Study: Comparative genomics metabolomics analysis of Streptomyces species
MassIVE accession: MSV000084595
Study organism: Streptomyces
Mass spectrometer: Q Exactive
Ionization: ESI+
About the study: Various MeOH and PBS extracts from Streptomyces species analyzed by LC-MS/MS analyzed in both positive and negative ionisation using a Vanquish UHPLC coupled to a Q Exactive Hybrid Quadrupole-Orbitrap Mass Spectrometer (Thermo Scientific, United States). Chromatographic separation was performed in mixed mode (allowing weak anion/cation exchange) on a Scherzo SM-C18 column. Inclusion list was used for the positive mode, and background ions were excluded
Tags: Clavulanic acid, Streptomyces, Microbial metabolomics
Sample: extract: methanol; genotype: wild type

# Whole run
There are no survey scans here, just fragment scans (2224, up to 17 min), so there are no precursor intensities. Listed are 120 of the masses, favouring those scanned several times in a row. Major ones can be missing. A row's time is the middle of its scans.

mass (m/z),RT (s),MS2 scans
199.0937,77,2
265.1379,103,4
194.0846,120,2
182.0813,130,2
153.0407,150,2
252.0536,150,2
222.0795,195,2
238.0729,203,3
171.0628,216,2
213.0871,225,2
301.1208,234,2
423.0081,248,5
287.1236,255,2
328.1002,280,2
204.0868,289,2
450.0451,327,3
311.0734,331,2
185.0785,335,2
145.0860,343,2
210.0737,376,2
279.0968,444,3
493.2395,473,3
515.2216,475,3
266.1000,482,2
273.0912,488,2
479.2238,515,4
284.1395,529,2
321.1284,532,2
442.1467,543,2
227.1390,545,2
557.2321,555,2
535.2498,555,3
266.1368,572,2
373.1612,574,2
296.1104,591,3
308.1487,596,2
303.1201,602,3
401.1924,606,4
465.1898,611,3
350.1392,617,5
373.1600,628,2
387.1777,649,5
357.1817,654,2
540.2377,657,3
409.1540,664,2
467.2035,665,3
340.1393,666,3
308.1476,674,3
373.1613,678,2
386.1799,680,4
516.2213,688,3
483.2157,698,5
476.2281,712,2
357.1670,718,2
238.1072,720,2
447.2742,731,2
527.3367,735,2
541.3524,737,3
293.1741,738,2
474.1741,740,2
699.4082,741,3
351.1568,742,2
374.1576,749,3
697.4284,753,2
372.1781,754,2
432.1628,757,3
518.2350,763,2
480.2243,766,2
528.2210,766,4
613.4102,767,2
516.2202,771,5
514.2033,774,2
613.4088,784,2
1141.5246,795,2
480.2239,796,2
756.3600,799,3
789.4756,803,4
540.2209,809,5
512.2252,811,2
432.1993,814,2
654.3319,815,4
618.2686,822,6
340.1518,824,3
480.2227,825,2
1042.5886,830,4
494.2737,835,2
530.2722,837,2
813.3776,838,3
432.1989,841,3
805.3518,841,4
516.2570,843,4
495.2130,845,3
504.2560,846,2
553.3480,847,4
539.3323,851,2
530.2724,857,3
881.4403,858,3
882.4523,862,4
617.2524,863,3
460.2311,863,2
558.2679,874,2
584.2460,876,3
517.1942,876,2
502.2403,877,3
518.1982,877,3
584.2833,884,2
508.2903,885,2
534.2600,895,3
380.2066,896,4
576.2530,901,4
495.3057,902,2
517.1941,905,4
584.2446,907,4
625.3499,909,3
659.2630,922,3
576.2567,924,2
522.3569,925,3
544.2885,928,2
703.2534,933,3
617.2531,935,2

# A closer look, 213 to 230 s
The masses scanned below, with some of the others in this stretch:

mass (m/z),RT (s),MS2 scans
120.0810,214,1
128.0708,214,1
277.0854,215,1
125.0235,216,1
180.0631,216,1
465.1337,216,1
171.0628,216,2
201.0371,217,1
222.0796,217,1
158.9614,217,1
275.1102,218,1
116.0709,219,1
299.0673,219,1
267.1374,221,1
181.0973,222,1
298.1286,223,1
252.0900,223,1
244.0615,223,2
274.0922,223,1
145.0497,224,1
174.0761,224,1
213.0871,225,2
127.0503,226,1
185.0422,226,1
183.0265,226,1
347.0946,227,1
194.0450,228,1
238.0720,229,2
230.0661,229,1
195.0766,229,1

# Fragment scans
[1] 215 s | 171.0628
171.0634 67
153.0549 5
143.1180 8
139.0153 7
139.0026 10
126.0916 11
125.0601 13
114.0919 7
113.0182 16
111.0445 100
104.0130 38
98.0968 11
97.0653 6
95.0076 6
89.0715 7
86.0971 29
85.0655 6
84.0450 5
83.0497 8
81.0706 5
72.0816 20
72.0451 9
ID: Fragments with one fitting formula: 85.0655 C5H9O+. No confident formula. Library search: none.

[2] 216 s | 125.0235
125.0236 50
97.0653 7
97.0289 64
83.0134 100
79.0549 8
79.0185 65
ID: Ion formula probably C6H5O3+. Estimated probability 0.79.
Peak formulas, by exact mass:
  125.0236 = C6H5O3+ precursor
  97.0289 = C5H5O2+ (CO lost)
  83.0134 = C4H3O2+ (C2H2O lost)
  79.0185 = C5H3O+ (CH2O2 lost)

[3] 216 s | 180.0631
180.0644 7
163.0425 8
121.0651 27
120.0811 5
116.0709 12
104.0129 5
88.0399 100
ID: The ion is C7H11NNaO3+. Another ion of the same compound would help confirm this. Estimated probability 0.98.
Peak formulas, by exact mass:
  180.0644 = C7H11NNaO3+ precursor
  116.0709 = C5H10NO2+ (C2HNaO lost)
  88.0399 = C3H6NO2+ (C4H5NaO lost)

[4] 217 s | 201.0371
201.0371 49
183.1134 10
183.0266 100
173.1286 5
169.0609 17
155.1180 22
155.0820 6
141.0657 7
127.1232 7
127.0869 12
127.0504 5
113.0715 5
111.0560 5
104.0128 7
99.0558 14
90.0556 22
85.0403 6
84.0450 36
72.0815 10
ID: Ion formula probably C6H10NaO6+. Another ion of the same compound would help confirm this.

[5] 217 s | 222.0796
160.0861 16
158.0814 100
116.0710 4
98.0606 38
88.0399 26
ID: The ion is C8H16NO4S+. Estimated probability 1.00.
Peak formulas, by exact mass:
  158.0814 = C7H12NO3+ (CH4OS lost)
  116.0710 = C5H10NO2+
  98.0606 = C5H8NO+
  88.0399 = C3H6NO2+

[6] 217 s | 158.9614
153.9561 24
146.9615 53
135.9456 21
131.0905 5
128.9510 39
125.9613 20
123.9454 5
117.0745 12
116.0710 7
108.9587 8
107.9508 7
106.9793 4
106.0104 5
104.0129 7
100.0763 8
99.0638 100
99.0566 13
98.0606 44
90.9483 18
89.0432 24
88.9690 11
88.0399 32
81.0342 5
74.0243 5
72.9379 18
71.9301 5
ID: Likely salt cluster ion. A better scan would help confirm this. Estimated probability 0.78.

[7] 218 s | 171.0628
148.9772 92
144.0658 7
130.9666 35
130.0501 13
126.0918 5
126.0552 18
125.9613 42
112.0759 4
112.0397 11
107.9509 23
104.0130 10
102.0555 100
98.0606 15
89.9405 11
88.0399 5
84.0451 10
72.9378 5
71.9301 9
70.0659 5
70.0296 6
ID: Ion formula probably C6H12NaO4+. A better scan would help confirm this. Much of the strong signal is not assigned to this ion.

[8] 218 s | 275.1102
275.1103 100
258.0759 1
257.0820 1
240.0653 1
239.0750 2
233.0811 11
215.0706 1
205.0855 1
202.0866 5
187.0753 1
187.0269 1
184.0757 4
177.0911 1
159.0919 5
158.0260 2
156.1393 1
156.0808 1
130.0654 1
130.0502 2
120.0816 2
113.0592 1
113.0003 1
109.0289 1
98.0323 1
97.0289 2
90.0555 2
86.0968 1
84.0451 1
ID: Fragments with one fitting formula: 130.0502 C5H8NO3+, 109.0289 C6H5O2+, 97.0289 C5H5O2+, 90.0555 C3H8NO2+, 86.0968 C5H12N+, 84.0451 C4H6NO+. No confident formula. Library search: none.

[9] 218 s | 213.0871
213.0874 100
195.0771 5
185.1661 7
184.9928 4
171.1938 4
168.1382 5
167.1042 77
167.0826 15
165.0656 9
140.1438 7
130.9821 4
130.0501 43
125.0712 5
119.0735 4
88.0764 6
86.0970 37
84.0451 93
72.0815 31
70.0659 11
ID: Ion formula probably C9H13N2O4+. Possibly formed in the source. Estimated probability 0.87.
Peak formulas, by exact mass:
  213.0874 = C9H13N2O4+ precursor
  195.0771 = C9H11N2O3+ (H2O lost)
  167.0826 = C8H11N2O2+ (CH2O2 lost)
  165.0656 = C8H9N2O2+ (CH4O2 lost)
  130.0501 = C5H8NO3+ (C4H5NO lost)
  125.0712 = C6H9N2O+ (C3H4O3 lost)
  88.0764 = C4H10NO+
  84.0451 = C4H6NO+
  72.0815 = C4H10N+
  70.0659 = C4H8N+

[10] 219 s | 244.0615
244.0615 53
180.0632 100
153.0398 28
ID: Likely formula C8H15NO4S ([M+Na]+, ion C8H15NNaO4S+). Estimated probability 0.92. Class: Carboxylic acids and derivatives. Another ion of the same compound would help confirm this.
Peak formulas, by exact mass:
  244.0615 = C8H15NNaO4S+ precursor
  180.0632 = C7H11NNaO3+ (CH4OS lost)

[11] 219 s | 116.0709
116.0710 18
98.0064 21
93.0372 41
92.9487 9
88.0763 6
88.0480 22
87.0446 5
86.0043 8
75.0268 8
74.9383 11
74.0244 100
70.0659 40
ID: Likely formula C5H9NO2 ([M+H]+, ion C5H10NO2+). Estimated probability 0.85.
Peak formulas, by exact mass:
  116.0710 = C5H10NO2+ precursor
  88.0763 = C4H10NO+ (CO lost)
  87.0446 = C4H7O2+ (CH3N lost)
  74.0244 = C2H4NO2+ (C3H6 lost)
  70.0659 = C4H8N+ (CH2O2 lost)

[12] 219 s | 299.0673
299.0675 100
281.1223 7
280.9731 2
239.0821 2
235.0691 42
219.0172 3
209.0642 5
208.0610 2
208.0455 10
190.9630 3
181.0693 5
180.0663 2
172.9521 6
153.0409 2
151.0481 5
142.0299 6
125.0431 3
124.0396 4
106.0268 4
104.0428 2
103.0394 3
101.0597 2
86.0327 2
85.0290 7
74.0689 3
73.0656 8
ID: The ion is C10H16N2NaO5S+. Another ion of the same compound would help confirm this. Estimated probability 0.94.
Peak formulas, by exact mass:
  299.0675 = C10H16N2NaO5S+ precursor
  235.0691 = C9H12N2NaO4+ (CH4OS lost)
  208.0610 = C10H10NO4+
  208.0455 = C7H9N2NaO4+•
  180.0663 = C9H10NO3+
  172.9521 = C3H2NaO5S+
  151.0481 = C5H8N2NaO2+
  125.0431 = C7H9S+
  124.0396 = C6H6NO2+
  106.0268 = C4H5NNaO+
  103.0394 = C4H7O3+
  101.0597 = C5H9O2+
  85.0290 = C4H5O2+
  73.0656 = C4H9O+

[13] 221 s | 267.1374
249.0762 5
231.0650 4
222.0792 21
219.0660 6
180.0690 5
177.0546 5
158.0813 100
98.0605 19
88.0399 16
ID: Precursor loses C2H7N to 222.0792. Tentative formulas, best first: C10H23N2O4S+ 0.57. The first would be C10H22N2O4S as [M+H]+. Assuming C10H23N2O4S+: fragment formulas: 222.0792 C8H16NO4S+, 180.0690 C6H14NO3S+, 158.0813 C7H12NO3+, 98.0605 C5H8NO+, 88.0399 C3H6NO2+. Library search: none.

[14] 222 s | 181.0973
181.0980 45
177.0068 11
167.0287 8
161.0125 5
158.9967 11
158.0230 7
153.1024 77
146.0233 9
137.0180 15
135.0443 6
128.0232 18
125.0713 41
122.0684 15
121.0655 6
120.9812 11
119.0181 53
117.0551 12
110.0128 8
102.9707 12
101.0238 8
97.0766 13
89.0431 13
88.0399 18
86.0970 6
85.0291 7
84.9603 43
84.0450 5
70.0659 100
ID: Ion formula probably C9H13N2O2+. Estimated probability 0.79.
Peak formulas, by exact mass:
  181.0980 = C9H13N2O2+ precursor
  153.1024 = C8H13N2O+ (CO lost)
  135.0443 = C8H7O2+ (CH6N2 lost)
  125.0713 = C6H9N2O+ (C3H4O lost)
  121.0655 = C8H9O+ (CH4N2O lost)
  97.0766 = C5H9N2+ (C4H4O2 lost)
  88.0399 = C3H6NO2+ (C6H7N lost)
  85.0291 = C4H5O2+ (C5H8N2 lost)
  84.0450 = C4H6NO+ (C5H7NO lost)
  70.0659 = C4H8N+

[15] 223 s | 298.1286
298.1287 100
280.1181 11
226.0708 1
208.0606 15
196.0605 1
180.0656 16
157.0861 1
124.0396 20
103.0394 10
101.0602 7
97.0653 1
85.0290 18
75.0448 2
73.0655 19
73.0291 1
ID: The ion is C14H20NO6+. Estimated probability 0.99.
Peak formulas, by exact mass:
  298.1287 = C14H20NO6+ precursor
  280.1181 = C14H18NO5+ (H2O lost)
  226.0708 = C10H12NO5+ (C4H8O lost)
  208.0606 = C10H10NO4+ (C4H10O2 lost)
  196.0605 = C9H10NO4+
  180.0656 = C9H10NO3+
  157.0861 = C8H13O3+
  124.0396 = C6H6NO2+
  103.0394 = C4H7O3+
  101.0602 = C5H9O2+
  97.0653 = C6H9O+
  85.0290 = C4H5O2+
  75.0448 = C3H7O2+
  73.0655 = C4H9O+
  73.0291 = C3H5O2+

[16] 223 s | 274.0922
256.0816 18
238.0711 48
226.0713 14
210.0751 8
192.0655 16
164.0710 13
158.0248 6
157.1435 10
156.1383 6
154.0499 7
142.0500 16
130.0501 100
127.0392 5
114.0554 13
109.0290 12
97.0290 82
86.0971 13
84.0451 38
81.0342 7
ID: The ion is C11H16NO7+. Estimated probability 0.99.
Chance of each structure for C11H17NO8 [M+H-H2O]+:
  12% N-Fructosyl pyroglutamate, O=C(O)C1CCC(=O)N1CC1(O)OC(CO)C(O)C1O
  7% O=C(O)C1CCC(=O)N1CC1(O)OCC(O)C(O)C1O
  4% O=C(CN1C(=O)CCC1C(=O)O)C(O)C(O)C(O)CO
  77% not listed
Peak formulas, by exact mass:
  256.0816 = C11H14NO6+ (H2O lost)
  238.0711 = C11H12NO5+ (2 H2O lost)
  226.0713 = C10H12NO5+ (CH4O2 lost)
  192.0655 = C10H10NO3+
  164.0710 = C9H10NO2+
  154.0499 = C7H8NO3+
  142.0500 = C6H8NO3+
  130.0501 = C5H8NO3+
  127.0392 = C6H7O3+
  114.0554 = C5H8NO2+
  109.0290 = C6H5O2+
  97.0290 = C5H5O2+
  86.0971 = C5H12N+
  84.0451 = C4H6NO+
  81.0342 = C5H5O+

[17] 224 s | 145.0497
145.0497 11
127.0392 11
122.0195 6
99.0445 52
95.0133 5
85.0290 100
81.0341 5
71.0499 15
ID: The ion is C6H9O4+. Estimated probability 1.00.
Peak formulas, by exact mass:
  145.0497 = C6H9O4+ precursor
  127.0392 = C6H7O3+ (H2O lost)
  99.0445 = C5H7O2+ (CH2O2 lost)
  95.0133 = C5H3O2+
  85.0290 = C4H5O2+ (C2H4O2 lost)
  81.0341 = C5H5O+ (CH2O2 + H2O lost)
  71.0499 = C4H7O+ (C2H2O3 lost)

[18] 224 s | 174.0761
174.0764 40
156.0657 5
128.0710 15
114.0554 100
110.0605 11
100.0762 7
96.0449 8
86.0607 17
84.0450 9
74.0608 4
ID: The ion is C7H12NO4+. Estimated probability 0.99.
Peak formulas, by exact mass:
  174.0764 = C7H12NO4+ precursor
  156.0657 = C7H10NO3+ (H2O lost)
  128.0710 = C6H10NO2+ (CH2O2 lost)
  114.0554 = C5H8NO2+ (C2H4O2 lost)
  110.0605 = C6H8NO+ (CH2O2 + H2O lost)
  100.0762 = C5H10NO+ (C2H2O3 lost)
  96.0449 = C5H6NO+ (C2H6O3 lost)
  86.0607 = C4H8NO+ (C3H4O3 lost)
  84.0450 = C4H6NO+ (C3H6O3 lost)
  74.0608 = C3H8NO+

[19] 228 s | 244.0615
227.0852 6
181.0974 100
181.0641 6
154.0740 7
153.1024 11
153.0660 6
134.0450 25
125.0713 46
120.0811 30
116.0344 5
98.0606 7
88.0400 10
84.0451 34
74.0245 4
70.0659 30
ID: The ion is C8H15NNaO4S+. Another ion of the same compound would help confirm this. Much of the strong signal is not assigned to this ion.

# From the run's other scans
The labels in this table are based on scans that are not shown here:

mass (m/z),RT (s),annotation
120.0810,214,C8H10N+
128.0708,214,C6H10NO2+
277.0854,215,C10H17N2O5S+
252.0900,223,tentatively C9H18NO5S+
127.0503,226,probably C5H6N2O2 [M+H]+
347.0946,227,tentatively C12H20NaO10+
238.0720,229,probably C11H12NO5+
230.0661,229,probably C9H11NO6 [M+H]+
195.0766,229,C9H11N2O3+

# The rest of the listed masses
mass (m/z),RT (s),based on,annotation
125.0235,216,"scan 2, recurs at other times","tentatively C6H5O3+ (perhaps background, or a peak's tail)"
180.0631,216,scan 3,probably C7H11NNaO3+
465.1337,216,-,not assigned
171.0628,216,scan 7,tentatively C6H12NaO4+ (the spectrum may be mixed)
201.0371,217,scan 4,tentatively C6H10NaO6+
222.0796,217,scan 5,C8H16NO4S+
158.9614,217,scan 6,probably a salt cluster ion
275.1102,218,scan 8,not assigned
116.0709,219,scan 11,probably C5H9NO2 [M+H]+
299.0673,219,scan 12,probably C10H16N2NaO5S+
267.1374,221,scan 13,not assigned
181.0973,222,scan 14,tentatively C9H13N2O2+
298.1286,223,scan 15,C14H20NO6+
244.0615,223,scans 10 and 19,probably C8H15NO4S [M+Na]+
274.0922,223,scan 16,C11H16NO7+
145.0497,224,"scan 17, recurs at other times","C6H9O4+ (perhaps background, or a peak's tail)"
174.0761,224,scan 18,C7H12NO4+
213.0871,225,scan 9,tentatively C9H13N2O4+
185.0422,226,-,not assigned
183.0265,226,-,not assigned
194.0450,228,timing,probably [M+H-2H2O]+ of the molecule that gives 230.0661 (C9H11NO6)

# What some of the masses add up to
- At 229 s, 2 masses probably come from one molecule, C9H11NO6: 230.0661 [M+H]+ and 194.0450 [M+H-2H2O]+.